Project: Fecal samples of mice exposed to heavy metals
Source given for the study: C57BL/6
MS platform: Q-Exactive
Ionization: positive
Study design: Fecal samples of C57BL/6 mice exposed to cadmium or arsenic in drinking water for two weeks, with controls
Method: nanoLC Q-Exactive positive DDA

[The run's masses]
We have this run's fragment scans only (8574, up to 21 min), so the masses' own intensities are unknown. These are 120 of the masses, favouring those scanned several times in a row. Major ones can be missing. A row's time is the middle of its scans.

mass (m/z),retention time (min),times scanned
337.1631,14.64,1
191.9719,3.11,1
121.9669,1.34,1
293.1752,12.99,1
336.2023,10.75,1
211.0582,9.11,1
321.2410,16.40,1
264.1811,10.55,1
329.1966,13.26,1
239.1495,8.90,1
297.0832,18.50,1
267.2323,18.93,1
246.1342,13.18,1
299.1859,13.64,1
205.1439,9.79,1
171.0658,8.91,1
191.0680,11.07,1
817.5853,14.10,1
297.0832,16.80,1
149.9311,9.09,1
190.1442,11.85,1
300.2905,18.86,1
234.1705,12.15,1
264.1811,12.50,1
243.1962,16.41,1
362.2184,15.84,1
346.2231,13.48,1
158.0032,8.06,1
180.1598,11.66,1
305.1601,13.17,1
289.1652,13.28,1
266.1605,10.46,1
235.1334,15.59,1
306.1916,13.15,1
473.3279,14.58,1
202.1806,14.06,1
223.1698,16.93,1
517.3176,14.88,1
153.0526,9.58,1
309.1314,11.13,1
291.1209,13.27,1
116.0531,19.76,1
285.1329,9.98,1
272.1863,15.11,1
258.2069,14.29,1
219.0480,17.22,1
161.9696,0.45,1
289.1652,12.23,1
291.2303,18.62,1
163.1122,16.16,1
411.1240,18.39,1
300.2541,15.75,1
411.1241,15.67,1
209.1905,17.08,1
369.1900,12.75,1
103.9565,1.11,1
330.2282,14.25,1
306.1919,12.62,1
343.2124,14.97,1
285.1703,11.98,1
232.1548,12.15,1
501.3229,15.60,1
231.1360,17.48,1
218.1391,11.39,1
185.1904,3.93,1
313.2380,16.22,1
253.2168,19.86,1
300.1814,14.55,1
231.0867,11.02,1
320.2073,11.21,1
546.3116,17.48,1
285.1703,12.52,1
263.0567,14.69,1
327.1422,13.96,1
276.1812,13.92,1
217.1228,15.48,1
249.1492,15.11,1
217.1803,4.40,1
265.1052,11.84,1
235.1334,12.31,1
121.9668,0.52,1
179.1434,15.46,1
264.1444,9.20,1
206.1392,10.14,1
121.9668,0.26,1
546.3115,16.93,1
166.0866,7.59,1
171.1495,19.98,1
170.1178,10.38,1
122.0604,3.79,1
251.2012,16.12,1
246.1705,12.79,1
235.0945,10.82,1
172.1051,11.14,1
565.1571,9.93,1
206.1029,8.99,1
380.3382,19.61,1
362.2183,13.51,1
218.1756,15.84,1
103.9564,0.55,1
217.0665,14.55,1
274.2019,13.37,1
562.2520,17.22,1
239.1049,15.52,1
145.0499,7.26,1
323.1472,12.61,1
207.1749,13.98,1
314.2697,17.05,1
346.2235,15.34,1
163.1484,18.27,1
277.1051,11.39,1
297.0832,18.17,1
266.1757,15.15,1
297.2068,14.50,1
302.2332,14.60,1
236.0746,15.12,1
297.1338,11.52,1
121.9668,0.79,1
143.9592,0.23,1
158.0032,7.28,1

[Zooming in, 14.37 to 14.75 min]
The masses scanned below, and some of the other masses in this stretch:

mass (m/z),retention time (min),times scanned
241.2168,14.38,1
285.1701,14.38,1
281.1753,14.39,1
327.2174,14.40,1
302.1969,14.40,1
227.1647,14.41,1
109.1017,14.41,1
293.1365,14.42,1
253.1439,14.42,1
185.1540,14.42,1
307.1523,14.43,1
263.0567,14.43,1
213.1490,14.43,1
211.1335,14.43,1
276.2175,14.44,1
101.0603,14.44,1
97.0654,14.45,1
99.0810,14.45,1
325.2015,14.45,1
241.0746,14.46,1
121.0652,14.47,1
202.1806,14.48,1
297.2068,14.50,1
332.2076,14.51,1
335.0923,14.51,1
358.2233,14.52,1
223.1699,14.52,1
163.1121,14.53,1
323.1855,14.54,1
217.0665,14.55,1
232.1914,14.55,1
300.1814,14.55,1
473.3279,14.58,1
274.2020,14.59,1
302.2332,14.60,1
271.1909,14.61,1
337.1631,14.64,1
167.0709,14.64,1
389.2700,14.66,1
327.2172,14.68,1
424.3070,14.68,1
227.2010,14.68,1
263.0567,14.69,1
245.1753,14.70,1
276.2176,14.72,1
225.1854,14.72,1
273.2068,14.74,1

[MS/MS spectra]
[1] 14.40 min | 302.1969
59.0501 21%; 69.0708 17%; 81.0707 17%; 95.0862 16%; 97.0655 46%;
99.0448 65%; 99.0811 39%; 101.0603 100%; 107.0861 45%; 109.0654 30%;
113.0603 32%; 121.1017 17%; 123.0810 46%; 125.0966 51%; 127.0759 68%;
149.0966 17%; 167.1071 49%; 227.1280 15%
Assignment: Ion formula C15H28NO5+; adduct and structure open.
Fragment ions:
- 227.1280 C12H19O4+ loss of C3H9NO
- 167.1071 C10H15O2+
- 149.0966 C10H13O+
- 127.0759 C7H11O2+
- 125.0966 C8H13O+
- 123.0810 C8H11O+
- 121.1017 C9H13+
- 113.0603 C6H9O2+
- 109.0654 C7H9O+
- 107.0861 C8H11+
- 101.0603 C5H9O2+
- 99.0811 C6H11O+
- 99.0448 C5H7O2+
- 97.0655 C6H9O+
- 95.0862 C7H11+
- 81.0707 C6H9+
- 69.0708 C5H9+
- 59.0501 C3H7O+

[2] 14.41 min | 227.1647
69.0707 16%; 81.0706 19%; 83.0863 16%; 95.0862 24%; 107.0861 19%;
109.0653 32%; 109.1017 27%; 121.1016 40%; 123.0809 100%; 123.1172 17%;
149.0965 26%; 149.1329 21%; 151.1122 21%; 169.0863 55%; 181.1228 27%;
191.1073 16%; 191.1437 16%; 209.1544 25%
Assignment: Likely formula C13H22O3 ([M+H]+, ion C13H23O3+).
Fragment ions:
- 209.1544 C13H21O2+ loss of H2O
- 191.1437 C13H19O+ loss of 2 H2O
- 181.1228 C11H17O2+ loss of C2H6O
- 169.0863 C9H13O3+ loss of C4H10
- 151.1122 C10H15O+ loss of C3H8O2
- 149.1329 C11H17+ loss of C2H6O3
- 149.0965 C10H13O+
- 123.1172 C9H15+
- 123.0809 C8H11O+
- 121.1016 C9H13+
- 109.1017 C8H13+
- 109.0653 C7H9O+
- 107.0861 C8H11+
- 95.0862 C7H11+
- 83.0863 C6H11+
- 81.0706 C6H9+
- 69.0707 C5H9+

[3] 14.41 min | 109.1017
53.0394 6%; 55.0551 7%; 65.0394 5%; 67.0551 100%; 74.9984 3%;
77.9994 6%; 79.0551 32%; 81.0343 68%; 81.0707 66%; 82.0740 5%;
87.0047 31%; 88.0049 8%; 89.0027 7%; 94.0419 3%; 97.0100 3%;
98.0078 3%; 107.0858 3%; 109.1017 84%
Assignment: Ion formula C8H13+; adduct and structure open.
Fragment ions:
- 109.1017 precursor
- 81.0707 C6H9+ loss of C2H4
- 79.0551 C6H7+ loss of C2H6
- 67.0551 C5H7+ loss of C3H6
- 65.0394 C5H5+ loss of C3H8
- 55.0551 C4H7+ loss of C4H6
- 53.0394 C4H5+ loss of C4H8

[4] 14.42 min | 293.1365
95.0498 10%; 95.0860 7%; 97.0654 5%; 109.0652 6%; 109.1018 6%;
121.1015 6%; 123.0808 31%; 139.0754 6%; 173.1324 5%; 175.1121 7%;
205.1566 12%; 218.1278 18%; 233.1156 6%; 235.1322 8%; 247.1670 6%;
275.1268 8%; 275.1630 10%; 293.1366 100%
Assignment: Likely formula C14H22O5 ([M+Na]+, ion C14H22NaO5+).
Fragment ions:
- 293.1366 precursor
- 275.1268 C14H20NaO4+ loss of H2O
- 235.1322 C12H20NaO3+ loss of C2H2O2
- 233.1156 C12H18NaO3+ loss of C2H4O2
- 205.1566 C12H22NaO+ loss of C2O4
- 175.1121 C12H15O+
- 139.0754 C8H11O2+
- 123.0808 C8H11O+
- 121.1015 C9H13+
- 109.1018 C8H13+
- 109.0652 C7H9O+
- 97.0654 C6H9O+
- 95.0860 C7H11+
- 95.0498 C6H7O+

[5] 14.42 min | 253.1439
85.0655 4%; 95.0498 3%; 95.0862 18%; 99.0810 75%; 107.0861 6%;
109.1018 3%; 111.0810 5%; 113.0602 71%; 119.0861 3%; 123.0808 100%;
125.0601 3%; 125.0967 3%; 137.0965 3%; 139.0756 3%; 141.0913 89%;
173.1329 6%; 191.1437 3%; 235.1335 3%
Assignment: Ion formula C14H21O4+; adduct and structure open.
Fragment ions:
- 173.1329 C13H17+ loss of CH4O4
- 141.0913 C8H13O2+
- 123.0808 C8H11O+
- 113.0602 C6H9O2+
- 111.0810 C7H11O+
- 107.0861 C8H11+
- 99.0810 C6H11O+
- 95.0862 C7H11+
- 85.0655 C5H9O+

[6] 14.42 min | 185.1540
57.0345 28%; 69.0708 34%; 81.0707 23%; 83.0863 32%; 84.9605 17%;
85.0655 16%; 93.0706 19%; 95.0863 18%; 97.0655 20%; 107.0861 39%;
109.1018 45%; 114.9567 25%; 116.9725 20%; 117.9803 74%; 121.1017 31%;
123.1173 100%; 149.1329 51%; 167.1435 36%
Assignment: Likely formula C11H20O2 ([M+H]+, ion C11H21O2+).
Fragment ions:
- 167.1435 C11H19O+ loss of H2O
- 149.1329 C11H17+ loss of 2 H2O
- 123.1173 C9H15+ loss of C2H6O2
- 121.1017 C9H13+
- 109.1018 C8H13+ loss of C3H8O2
- 107.0861 C8H11+
- 97.0655 C6H9O+ loss of C5H12O
- 95.0863 C7H11+ loss of C4H10O2
- 93.0706 C7H9+
- 85.0655 C5H9O+
- 83.0863 C6H11+
- 81.0707 C6H9+
- 69.0708 C5H9+
- 57.0345 C3H5O+

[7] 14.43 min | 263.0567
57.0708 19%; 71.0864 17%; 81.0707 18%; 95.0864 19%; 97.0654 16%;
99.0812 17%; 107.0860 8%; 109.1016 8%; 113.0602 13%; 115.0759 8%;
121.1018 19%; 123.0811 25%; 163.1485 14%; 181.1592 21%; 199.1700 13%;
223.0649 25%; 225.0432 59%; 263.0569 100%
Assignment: Best ion formula, uncertain: C11H13ClN2NaO2+.
Fragment ions:
- 263.0569 precursor
- 225.0432 C10H10ClN2O2+ loss of CH3Na
- 223.0649 C11H12ClN2O+ loss of HNaO
- 123.0811 C8H11O+
- 121.1018 C9H13+
- 115.0759 C6H11O2+
- 113.0602 C6H9O2+
- 109.1016 C8H13+
- 107.0860 C8H11+
- 99.0812 C6H11O+
- 97.0654 C6H9O+
- 95.0864 C7H11+
- 81.0707 C6H9+
- 71.0864 C5H11+
- 57.0708 C4H9+
Chance of each structure for C11H13ClN2O2 [M+Na]+:
- N-(6-chloro-3-formyl-2-pyridinyl)-2,2-dimethylpropanamide, CC(C)(C)C(=O)Nc1nc(Cl)ccc1C=O 0.38
- something else 0.62

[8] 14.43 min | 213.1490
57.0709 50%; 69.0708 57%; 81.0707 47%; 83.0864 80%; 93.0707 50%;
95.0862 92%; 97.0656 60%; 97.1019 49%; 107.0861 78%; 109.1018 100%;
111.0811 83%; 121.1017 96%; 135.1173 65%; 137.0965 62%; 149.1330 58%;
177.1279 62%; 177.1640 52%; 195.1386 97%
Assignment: Ion formula C12H21O3+; adduct and structure open.
Fragment ions:
- 195.1386 C12H19O2+ loss of H2O
- 177.1279 C12H17O+ loss of 2 H2O
- 149.1330 C11H17+ loss of CH2O2 + H2O
- 137.0965 C9H13O+ loss of C3H8O2
- 135.1173 C10H15+ loss of C2H6O3
- 121.1017 C9H13+ loss of C3H8O3
- 111.0811 C7H11O+
- 109.1018 C8H13+
- 107.0861 C8H11+
- 97.1019 C7H13+
- 97.0656 C6H9O+
- 95.0862 C7H11+
- 93.0707 C7H9+
- 83.0864 C6H11+
- 81.0707 C6H9+
- 69.0708 C5H9+
- 57.0709 C4H9+

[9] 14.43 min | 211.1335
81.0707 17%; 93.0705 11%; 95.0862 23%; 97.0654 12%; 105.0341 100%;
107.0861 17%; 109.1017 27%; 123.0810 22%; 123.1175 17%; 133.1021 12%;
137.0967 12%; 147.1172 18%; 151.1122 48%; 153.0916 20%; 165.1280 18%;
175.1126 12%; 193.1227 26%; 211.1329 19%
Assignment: Likely formula C12H18O3 ([M+H]+, ion C12H19O3+).
Fragment ions:
- 211.1329 precursor
- 193.1227 C12H17O2+ loss of H2O
- 175.1126 C12H15O+ loss of 2 H2O
- 165.1280 C11H17O+ loss of CH2O2
- 153.0916 C9H13O2+ loss of C3H6O
- 151.1122 C10H15O+ loss of C2H4O2
- 147.1172 C11H15+ loss of CH2O2 + H2O
- 137.0967 C9H13O+ loss of C3H6O2
- 133.1021 C10H13+ loss of C2H6O3
- 123.1175 C9H15+ loss of C3H4O3
- 123.0810 C8H11O+ loss of C4H8O2
- 109.1017 C8H13+
- 107.0861 C8H11+
- 105.0341 C7H5O+
- 97.0654 C6H9O+
- 95.0862 C7H11+
- 93.0705 C7H9+
- 81.0707 C6H9+

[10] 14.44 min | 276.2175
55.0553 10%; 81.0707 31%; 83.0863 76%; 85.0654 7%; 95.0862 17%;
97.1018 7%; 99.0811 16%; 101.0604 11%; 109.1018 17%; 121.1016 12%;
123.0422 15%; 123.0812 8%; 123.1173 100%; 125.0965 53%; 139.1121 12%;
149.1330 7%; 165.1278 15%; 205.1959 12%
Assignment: Likely formula C14H26O4 ([M+NH4]+, ion C14H30NO4+).
Fragment ions:
- 165.1278 C11H17O+
- 149.1330 C11H17+
- 139.1121 C9H15O+
- 125.0965 C8H13O+
- 123.1173 C9H15+
- 123.0812 C8H11O+
- 121.1016 C9H13+
- 109.1018 C8H13+
- 101.0604 C5H9O2+
- 99.0811 C6H11O+
- 97.1018 C7H13+
- 95.0862 C7H11+
- 85.0654 C5H9O+
- 83.0863 C6H11+
- 81.0707 C6H9+
- 55.0553 C4H7+

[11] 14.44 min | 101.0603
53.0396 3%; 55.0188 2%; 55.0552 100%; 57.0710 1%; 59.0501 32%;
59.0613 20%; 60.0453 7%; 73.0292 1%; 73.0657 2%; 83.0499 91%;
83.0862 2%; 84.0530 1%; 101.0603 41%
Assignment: Ion formula C5H9O2+; adduct and structure open.
Fragment ions:
- 101.0603 precursor
- 83.0499 C5H7O+ loss of H2O
- 59.0501 C3H7O+ loss of C2H2O
- 55.0552 C4H7+ loss of CH2O2

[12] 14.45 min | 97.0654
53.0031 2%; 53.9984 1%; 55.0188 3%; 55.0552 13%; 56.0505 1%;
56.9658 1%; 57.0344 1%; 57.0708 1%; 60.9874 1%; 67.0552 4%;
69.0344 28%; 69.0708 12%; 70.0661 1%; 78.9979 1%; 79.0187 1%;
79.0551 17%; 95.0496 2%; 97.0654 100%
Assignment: Ion formula C6H9O+; adduct and structure open.
Fragment ions:
- 97.0654 precursor
- 79.0551 C6H7+ loss of H2O
- 69.0708 C5H9+ loss of CO
- 69.0344 C4H5O+ loss of C2H4
- 67.0552 C5H7+ loss of CH2O
- 55.0552 C4H7+ loss of C2H2O
- 55.0188 C3H3O+ loss of C3H6
- 53.0031 C3HO+ loss of C3H8

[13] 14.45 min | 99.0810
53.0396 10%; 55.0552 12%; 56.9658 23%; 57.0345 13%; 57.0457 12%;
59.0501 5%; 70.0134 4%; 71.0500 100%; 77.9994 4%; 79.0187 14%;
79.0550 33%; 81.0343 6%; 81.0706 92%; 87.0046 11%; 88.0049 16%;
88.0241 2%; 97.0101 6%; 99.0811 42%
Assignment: Ion formula C6H11O+; adduct and structure open.
Fragment ions:
- 99.0811 precursor
- 81.0706 C6H9+ loss of H2O
- 71.0500 C4H7O+ loss of C2H4
- 59.0501 C3H7O+ loss of C3H4
- 57.0345 C3H5O+ loss of C3H6
- 55.0552 C4H7+ loss of C2H4O
- 53.0396 C4H5+ loss of C2H6O

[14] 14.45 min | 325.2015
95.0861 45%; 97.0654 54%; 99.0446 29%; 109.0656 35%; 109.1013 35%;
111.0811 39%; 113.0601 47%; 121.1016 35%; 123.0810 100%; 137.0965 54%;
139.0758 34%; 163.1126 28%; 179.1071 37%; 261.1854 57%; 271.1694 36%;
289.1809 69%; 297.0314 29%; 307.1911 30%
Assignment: Ion formula C18H29O5+; adduct and structure open.
Fragment ions:
- 307.1911 C18H27O4+ loss of H2O
- 289.1809 C18H25O3+ loss of 2 H2O
- 261.1854 C17H25O2+ loss of CH2O2 + H2O
- 179.1071 C11H15O2+
- 163.1126 C11H15O+
- 139.0758 C8H11O2+
- 137.0965 C9H13O+
- 123.0810 C8H11O+
- 121.1016 C9H13+
- 113.0601 C6H9O2+
- 111.0811 C7H11O+
- 109.1013 C8H13+
- 109.0656 C7H9O+
- 99.0446 C5H7O2+
- 97.0654 C6H9O+
- 95.0861 C7H11+

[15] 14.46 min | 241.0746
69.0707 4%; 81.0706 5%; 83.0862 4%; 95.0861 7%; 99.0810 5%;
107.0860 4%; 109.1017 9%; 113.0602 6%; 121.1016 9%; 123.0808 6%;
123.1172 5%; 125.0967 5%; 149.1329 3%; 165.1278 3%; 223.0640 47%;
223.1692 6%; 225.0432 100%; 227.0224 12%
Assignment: Reads as siloxane background ion.

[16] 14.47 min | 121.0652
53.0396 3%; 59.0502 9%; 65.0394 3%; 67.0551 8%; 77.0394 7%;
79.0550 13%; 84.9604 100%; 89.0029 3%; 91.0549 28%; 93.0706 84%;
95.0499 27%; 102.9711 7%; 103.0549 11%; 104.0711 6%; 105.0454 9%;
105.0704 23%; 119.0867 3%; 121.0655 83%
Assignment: Ion formula C8H9O+; adduct and structure open.
Fragment ions:
- 121.0655 precursor
- 103.0549 C8H7+ loss of H2O
- 95.0499 C6H7O+ loss of C2H2
- 93.0706 C7H9+ loss of CO
- 91.0549 C7H7+ loss of CH2O
- 79.0550 C6H7+ loss of C2H2O
- 77.0394 C6H5+ loss of C2H4O
- 67.0551 C5H7+ loss of C3H2O

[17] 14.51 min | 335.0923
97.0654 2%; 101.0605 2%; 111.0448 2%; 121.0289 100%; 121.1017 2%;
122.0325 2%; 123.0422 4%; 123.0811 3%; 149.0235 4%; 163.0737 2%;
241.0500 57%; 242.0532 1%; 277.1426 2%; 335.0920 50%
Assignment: Likely formula C20H14O5 ([M+H]+, ion C20H15O5+).
Fragment ions:
- 335.0920 precursor
- 241.0500 C14H9O4+ loss of C6H6O
- 149.0235 C8H5O3+
- 121.0289 C7H5O2+
Chance of each structure for C20H14O5 [M+H]+:
- O=C(c1ccc(O)cc1)c1ccc(O)c(C(=O)c2ccc(O)cc2)c1 0.18
- 7-hydroxy-3,3-bis(4-hydroxyphenyl)-2-benzofuran-1-one, O=C1OC(c2ccc(O)cc2)(c2ccc(O)cc2)c2cccc(O)c21 0.05
- 4-hydroxy-3,3-bis(4-hydroxyphenyl)-2-benzofuran-1-one, O=C1OC(c2ccc(O)cc2)(c2ccc(O)cc2)c2c(O)cccc21 0.05
- O=C(c1ccc(O)cc1)c1cc(O)cc(C(=O)c2ccc(O)cc2)c1 0.04
- something else 0.68

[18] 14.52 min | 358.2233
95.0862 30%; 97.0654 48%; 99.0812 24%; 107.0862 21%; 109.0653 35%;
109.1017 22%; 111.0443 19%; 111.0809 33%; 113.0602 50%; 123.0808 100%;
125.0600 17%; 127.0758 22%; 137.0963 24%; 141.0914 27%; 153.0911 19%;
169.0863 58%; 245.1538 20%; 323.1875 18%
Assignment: Likely formula C18H28O6 ([M+NH4]+, ion C18H32NO6+).
Fragment ions:
- 323.1875 C18H27O5+ loss of H2O + NH3
- 169.0863 C9H13O3+
- 153.0911 C9H13O2+
- 141.0914 C8H13O2+
- 137.0963 C9H13O+
- 127.0758 C7H11O2+
- 125.0600 C7H9O2+
- 123.0808 C8H11O+
- 113.0602 C6H9O2+
- 111.0809 C7H11O+
- 111.0443 C6H7O2+
- 109.1017 C8H13+
- 109.0653 C7H9O+
- 107.0862 C8H11+
- 99.0812 C6H11O+
- 97.0654 C6H9O+
- 95.0862 C7H11+

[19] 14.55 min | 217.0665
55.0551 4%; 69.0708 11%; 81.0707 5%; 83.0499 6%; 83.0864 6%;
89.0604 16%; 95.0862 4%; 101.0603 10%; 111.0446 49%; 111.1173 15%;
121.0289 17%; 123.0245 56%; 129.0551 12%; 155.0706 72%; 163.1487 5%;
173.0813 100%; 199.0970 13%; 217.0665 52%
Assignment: Fragments with one fitting formula: 101.0603 C5H9O2+, 89.0604 C4H9O2+, 83.0864 C6H11+, 83.0499 C5H7O+, 69.0708 C5H9+. Commonly read as 89.0604 (polyethylene glycol unit), though other structures fit.

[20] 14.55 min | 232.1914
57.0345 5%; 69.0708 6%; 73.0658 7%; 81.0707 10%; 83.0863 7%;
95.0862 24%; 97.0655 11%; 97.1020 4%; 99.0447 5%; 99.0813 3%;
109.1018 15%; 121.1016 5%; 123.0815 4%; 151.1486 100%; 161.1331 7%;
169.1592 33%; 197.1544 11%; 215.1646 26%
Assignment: Ion formula C12H26NO3+; adduct and structure open.
Fragment ions:
- 215.1646 C12H23O3+ loss of NH3
- 197.1544 C12H21O2+ loss of H2O + NH3
- 169.1592 C11H21O+ loss of CH5NO2
- 161.1331 C12H17+
- 151.1486 C11H19+
- 121.1016 C9H13+
- 109.1018 C8H13+
- 99.0447 C5H7O2+
- 97.1020 C7H13+
- 97.0655 C6H9O+
- 95.0862 C7H11+
- 83.0863 C6H11+
- 81.0707 C6H9+
- 73.0658 C4H9O+
- 69.0708 C5H9+
- 57.0345 C3H5O+

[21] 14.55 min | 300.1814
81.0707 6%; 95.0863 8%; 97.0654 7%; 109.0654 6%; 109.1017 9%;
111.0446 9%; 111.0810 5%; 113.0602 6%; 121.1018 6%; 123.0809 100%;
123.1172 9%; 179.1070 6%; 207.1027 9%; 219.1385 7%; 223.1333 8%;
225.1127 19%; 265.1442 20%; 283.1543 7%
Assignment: Ion formula C15H26NO5+; adduct and structure open.
Fragment ions:
- 283.1543 C15H23O5+ loss of NH3
- 265.1442 C15H21O4+ loss of H2O + NH3
- 225.1127 C12H17O4+ loss of C3H9NO
- 223.1333 C13H19O3+ loss of C2H7NO2
- 219.1385 C14H19O2+
- 207.1027 C12H15O3+
- 179.1070 C11H15O2+
- 123.1172 C9H15+
- 123.0809 C8H11O+
- 121.1018 C9H13+
- 113.0602 C6H9O2+
- 111.0810 C7H11O+
- 111.0446 C6H7O2+
- 109.1017 C8H13+
- 109.0654 C7H9O+
- 97.0654 C6H9O+
- 95.0863 C7H11+
- 81.0707 C6H9+

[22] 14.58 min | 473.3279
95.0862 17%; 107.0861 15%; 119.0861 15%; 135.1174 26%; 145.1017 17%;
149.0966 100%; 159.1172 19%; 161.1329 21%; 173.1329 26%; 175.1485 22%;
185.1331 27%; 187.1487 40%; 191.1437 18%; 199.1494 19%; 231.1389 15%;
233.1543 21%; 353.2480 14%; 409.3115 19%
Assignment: Level 3: related to the [M+H]+ ion of a known compound, C=C(C)C1CCC2(C(=O)O)CCC3(C)C(CCC4C5(C)CCC(=O)C(C)(C)C5C(O)CC43C)C12, with +O -CH2 (+1.9793 Da). So [M+H]+ of C29H44O5. The link is tentative.
Fragment ions:
- 409.3115 C28H41O2+ loss of CH2O2 + H2O
- 233.1543 C15H21O2+
- 199.1494 C15H19+
- 191.1437 C13H19O+
- 187.1487 C14H19+
- 185.1331 C14H17+
- 175.1485 C13H19+
- 173.1329 C13H17+
- 161.1329 C12H17+
- 159.1172 C12H15+
- 149.0966 C10H13O+
- 145.1017 C11H13+
- 135.1174 C10H15+
- 119.0861 C9H11+
- 107.0861 C8H11+
- 95.0862 C7H11+

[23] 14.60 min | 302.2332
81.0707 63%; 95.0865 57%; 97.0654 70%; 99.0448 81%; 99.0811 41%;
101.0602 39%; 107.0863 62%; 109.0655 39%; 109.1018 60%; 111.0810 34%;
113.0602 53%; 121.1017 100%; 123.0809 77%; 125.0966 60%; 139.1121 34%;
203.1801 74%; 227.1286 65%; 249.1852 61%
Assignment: Likely formula C16H28O4 ([M+NH4]+, ion C16H32NO4+).
Fragment ions:
- 249.1852 C16H25O2+ loss of 2 H2O + NH3
- 203.1801 C15H23+
- 139.1121 C9H15O+
- 125.0966 C8H13O+
- 123.0809 C8H11O+
- 121.1017 C9H13+
- 113.0602 C6H9O2+
- 111.0810 C7H11O+
- 109.1018 C8H13+
- 109.0655 C7H9O+
- 107.0863 C8H11+
- 101.0602 C5H9O2+
- 99.0811 C6H11O+
- 99.0448 C5H7O2+
- 97.0654 C6H9O+
- 95.0865 C7H11+
- 81.0707 C6H9+

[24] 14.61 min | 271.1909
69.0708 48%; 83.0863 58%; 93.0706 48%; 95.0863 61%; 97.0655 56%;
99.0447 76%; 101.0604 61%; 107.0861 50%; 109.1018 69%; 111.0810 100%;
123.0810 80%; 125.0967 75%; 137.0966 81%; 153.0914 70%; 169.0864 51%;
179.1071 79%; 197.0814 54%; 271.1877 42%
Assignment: Likely formula C15H26O4 ([M+H]+, ion C15H27O4+).
Fragment ions:
- 169.0864 C9H13O3+
- 153.0914 C9H13O2+
- 137.0966 C9H13O+
- 125.0967 C8H13O+
- 123.0810 C8H11O+
- 111.0810 C7H11O+
- 109.1018 C8H13+
- 107.0861 C8H11+
- 101.0604 C5H9O2+
- 99.0447 C5H7O2+
- 97.0655 C6H9O+
- 95.0863 C7H11+
- 93.0706 C7H9+
- 83.0863 C6H11+
- 69.0708 C5H9+

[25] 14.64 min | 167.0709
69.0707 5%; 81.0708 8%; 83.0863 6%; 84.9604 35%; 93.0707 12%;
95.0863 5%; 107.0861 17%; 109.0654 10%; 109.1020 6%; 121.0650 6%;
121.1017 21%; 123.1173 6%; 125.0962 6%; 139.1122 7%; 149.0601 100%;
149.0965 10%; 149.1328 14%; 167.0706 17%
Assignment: Likely formula C9H10O3 ([M+H]+, ion C9H11O3+).
Fragment ions:
- 167.0706 precursor
- 149.0601 C9H9O2+ loss of H2O
- 121.0650 C8H9O+ loss of CH2O2
- 109.0654 C7H9O+ loss of C2H2O2
- 95.0863 C7H11+ loss of C2O3
- 93.0707 C7H9+ loss of C2H2O3
- 83.0863 C6H11+ loss of C3O3
- 81.0708 C6H9+ loss of C3H2O3
- 69.0707 C5H9+ loss of C4H2O3

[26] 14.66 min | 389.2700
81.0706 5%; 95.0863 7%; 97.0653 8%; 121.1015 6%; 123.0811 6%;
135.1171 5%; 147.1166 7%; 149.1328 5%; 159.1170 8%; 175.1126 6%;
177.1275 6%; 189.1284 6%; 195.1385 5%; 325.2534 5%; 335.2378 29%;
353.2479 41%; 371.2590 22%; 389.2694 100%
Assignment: Ion formula C24H37O4+; adduct and structure open.
Fragment ions:
- 389.2694 precursor
- 371.2590 C24H35O3+ loss of H2O
- 353.2479 C24H33O2+ loss of 2 H2O
- 335.2378 C24H31O+ loss of 3 H2O
- 325.2534 C23H33O+ loss of CH2O2 + H2O
- 195.1385 C12H19O2+
- 189.1284 C13H17O+
- 177.1275 C12H17O+
- 175.1126 C12H15O+
- 159.1170 C12H15+
- 149.1328 C11H17+
- 135.1171 C10H15+
- 123.0811 C8H11O+
- 121.1015 C9H13+
- 97.0653 C6H9O+
- 95.0863 C7H11+
- 81.0706 C6H9+

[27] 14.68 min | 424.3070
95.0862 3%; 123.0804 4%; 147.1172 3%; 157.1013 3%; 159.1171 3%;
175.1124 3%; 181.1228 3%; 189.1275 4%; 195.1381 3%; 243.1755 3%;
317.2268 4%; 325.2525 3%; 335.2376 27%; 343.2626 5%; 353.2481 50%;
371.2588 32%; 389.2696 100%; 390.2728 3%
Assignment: [M+NH4]+ of C24H38O5; probably CC(CCC(=O)O)C1CCC2C3C(=O)C(O)C4CC(O)CCC4(C)C3CCC12C or a near isomer.
Fragment ions:
- 389.2696 C24H37O4+ loss of H2O + NH3
- 371.2588 C24H35O3+ loss of 2 H2O + NH3
- 353.2481 C24H33O2+
- 335.2376 C24H31O+
Chance of each structure for C24H38O5 [M+NH4]+:
- CC(CCC(=O)O)C1CCC2C3C(=O)C(O)C4CC(O)CCC4(C)C3CCC12C 0.14
- something else 0.86

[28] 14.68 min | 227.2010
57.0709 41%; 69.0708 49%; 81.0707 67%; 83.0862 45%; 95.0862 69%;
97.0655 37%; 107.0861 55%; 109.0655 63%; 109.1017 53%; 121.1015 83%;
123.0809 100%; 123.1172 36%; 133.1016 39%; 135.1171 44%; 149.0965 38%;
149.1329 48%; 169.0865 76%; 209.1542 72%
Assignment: Ion formula C14H27O2+; adduct and structure open.
Fragment ions:
- 149.1329 C11H17+
- 123.1172 C9H15+
- 123.0809 C8H11O+
- 121.1015 C9H13+
- 109.1017 C8H13+
- 109.0655 C7H9O+
- 107.0861 C8H11+
- 97.0655 C6H9O+
- 95.0862 C7H11+
- 83.0862 C6H11+
- 81.0707 C6H9+
- 69.0708 C5H9+
- 57.0709 C4H9+

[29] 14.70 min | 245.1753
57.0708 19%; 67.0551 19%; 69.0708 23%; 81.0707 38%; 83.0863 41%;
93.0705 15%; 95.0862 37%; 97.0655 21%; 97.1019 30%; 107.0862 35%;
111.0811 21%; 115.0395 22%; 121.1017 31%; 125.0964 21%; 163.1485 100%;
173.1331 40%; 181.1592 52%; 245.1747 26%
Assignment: [M+H]+ of Brassylic acid (C13H24O4); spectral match. O=C(O)CCCCCCCCCCCC(=O)O Chain isomers are possible.
Fragment ions:
- 245.1747 precursor
- 181.1592 C12H21O+ loss of CH2O2 + H2O
- 173.1331 C13H17+
- 163.1485 C12H19+
- 125.0964 C8H13O+
- 121.1017 C9H13+
- 111.0811 C7H11O+
- 107.0862 C8H11+
- 97.1019 C7H13+
- 97.0655 C6H9O+
- 95.0862 C7H11+
- 93.0705 C7H9+
- 83.0863 C6H11+
- 81.0707 C6H9+
- 69.0708 C5H9+
- 67.0551 C5H7+
- 57.0708 C4H9+

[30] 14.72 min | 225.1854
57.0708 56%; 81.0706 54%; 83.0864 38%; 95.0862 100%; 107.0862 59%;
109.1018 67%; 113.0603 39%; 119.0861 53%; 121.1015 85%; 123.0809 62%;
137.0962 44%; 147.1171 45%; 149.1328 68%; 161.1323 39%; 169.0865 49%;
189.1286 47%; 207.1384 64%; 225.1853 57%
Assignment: Ion formula C14H25O2+; adduct and structure open.
Fragment ions:
- 225.1853 precursor
- 149.1328 C11H17+ loss of C3H8O2
- 147.1171 C11H15+
- 137.0962 C9H13O+ loss of C5H12O
- 123.0809 C8H11O+
- 121.1015 C9H13+
- 119.0861 C9H11+
- 113.0603 C6H9O2+
- 109.1018 C8H13+
- 107.0862 C8H11+
- 95.0862 C7H11+
- 83.0864 C6H11+
- 81.0706 C6H9+
- 57.0708 C4H9+

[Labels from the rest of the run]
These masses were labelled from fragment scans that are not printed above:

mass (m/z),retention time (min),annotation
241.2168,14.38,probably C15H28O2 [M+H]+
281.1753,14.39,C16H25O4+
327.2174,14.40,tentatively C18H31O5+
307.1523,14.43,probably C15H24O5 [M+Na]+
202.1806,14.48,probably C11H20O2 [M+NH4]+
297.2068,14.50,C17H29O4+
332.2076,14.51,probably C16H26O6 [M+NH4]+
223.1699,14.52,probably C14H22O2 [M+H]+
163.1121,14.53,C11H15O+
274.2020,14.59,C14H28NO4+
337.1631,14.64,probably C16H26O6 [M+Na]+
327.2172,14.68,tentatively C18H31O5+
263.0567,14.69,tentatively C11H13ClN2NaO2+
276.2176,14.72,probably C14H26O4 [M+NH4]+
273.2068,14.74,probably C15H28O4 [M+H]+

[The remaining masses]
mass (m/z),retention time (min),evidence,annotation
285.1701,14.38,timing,probably [M+H]+ of the molecule that gives 307.1523 (C15H24O5)
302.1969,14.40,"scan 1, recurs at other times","C15H28NO5+ (perhaps background, or a peak's tail)"
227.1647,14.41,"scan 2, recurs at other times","probably C13H22O3 [M+H]+ (perhaps background, or a peak's tail)"
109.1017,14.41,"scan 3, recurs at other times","C8H13+ (perhaps background, or a peak's tail)"
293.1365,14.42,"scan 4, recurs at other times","probably C14H22O5 [M+Na]+ (perhaps background, or a peak's tail)"
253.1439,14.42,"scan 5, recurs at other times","C14H21O4+ (perhaps background, or a peak's tail)"
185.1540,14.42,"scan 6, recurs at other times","probably C11H20O2 [M+H]+ (perhaps background, or a peak's tail)"
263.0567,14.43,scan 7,tentatively C11H13ClN2NaO2+
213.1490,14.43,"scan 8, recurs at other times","C12H21O3+ (perhaps background, or a peak's tail)"
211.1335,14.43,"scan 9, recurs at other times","probably C12H18O3 [M+H]+ (perhaps background, or a peak's tail)"
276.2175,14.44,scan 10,probably C14H26O4 [M+NH4]+
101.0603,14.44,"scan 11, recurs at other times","C5H9O2+ (perhaps background, or a peak's tail)"
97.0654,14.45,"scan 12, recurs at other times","C6H9O+ (perhaps background, or a peak's tail)"
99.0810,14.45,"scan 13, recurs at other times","C6H11O+ (perhaps background, or a peak's tail)"
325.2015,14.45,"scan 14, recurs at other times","C18H29O5+ (perhaps background, or a peak's tail)"
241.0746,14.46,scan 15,probably a siloxane background ion
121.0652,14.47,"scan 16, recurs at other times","C8H9O+ (perhaps background, or a peak's tail)"
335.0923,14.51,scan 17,probably C20H14O5 [M+H]+
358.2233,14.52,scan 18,probably C18H28O6 [M+NH4]+
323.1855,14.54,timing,probably [M+H-H2O]+ of the molecule that gives 358.2233 (C18H28O6)
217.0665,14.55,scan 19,unlabelled
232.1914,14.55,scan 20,C12H26NO3+
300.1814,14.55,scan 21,C15H26NO5+
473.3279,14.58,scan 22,probably C29H44O5 [M+H]+
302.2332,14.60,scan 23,probably C16H28O4 [M+NH4]+
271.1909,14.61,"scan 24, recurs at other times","probably C15H26O4 [M+H]+ (perhaps background, or a peak's tail)"
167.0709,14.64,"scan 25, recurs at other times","probably C9H10O3 [M+H]+ (perhaps background, or a peak's tail)"
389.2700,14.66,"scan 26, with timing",probably [M+H-H2O]+ of the molecule that gives 424.3070 (C24H38O5)
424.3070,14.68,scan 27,"likely CC(CCC(=O)O)C1CCC2C3C(=O)C(O)C4CC(O)CCC4(C)C3CCC12C or an isomer, C24H38O5 [M+NH4]+"
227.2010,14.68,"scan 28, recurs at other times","C14H27O2+ (perhaps background, or a peak's tail)"
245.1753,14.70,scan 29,"putatively Brassylic acid or an isomer, C13H24O4 [M+H]+, usually a lab contaminant"
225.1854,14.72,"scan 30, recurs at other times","C14H25O2+ (perhaps background, or a peak's tail)"

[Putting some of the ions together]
- At 14.43 min, 2 masses probably come from one molecule, C15H24O5: 307.1523 [M+Na]+ and 285.1701 [M+H]+.
- At 14.52 min, 2 masses probably come from one molecule, C18H28O6: 358.2233 [M+NH4]+ and 323.1855 [M+H-H2O]+.
- At 14.68 min, 2 masses probably come from one molecule, likely CC(CCC(=O)O)C1CCC2C3C(=O)C(O)C4CC(O)CCC4(C)C3CCC12C or an isomer (C24H38O5): 424.3070 [M+NH4]+ and 389.2700 [M+H-H2O]+.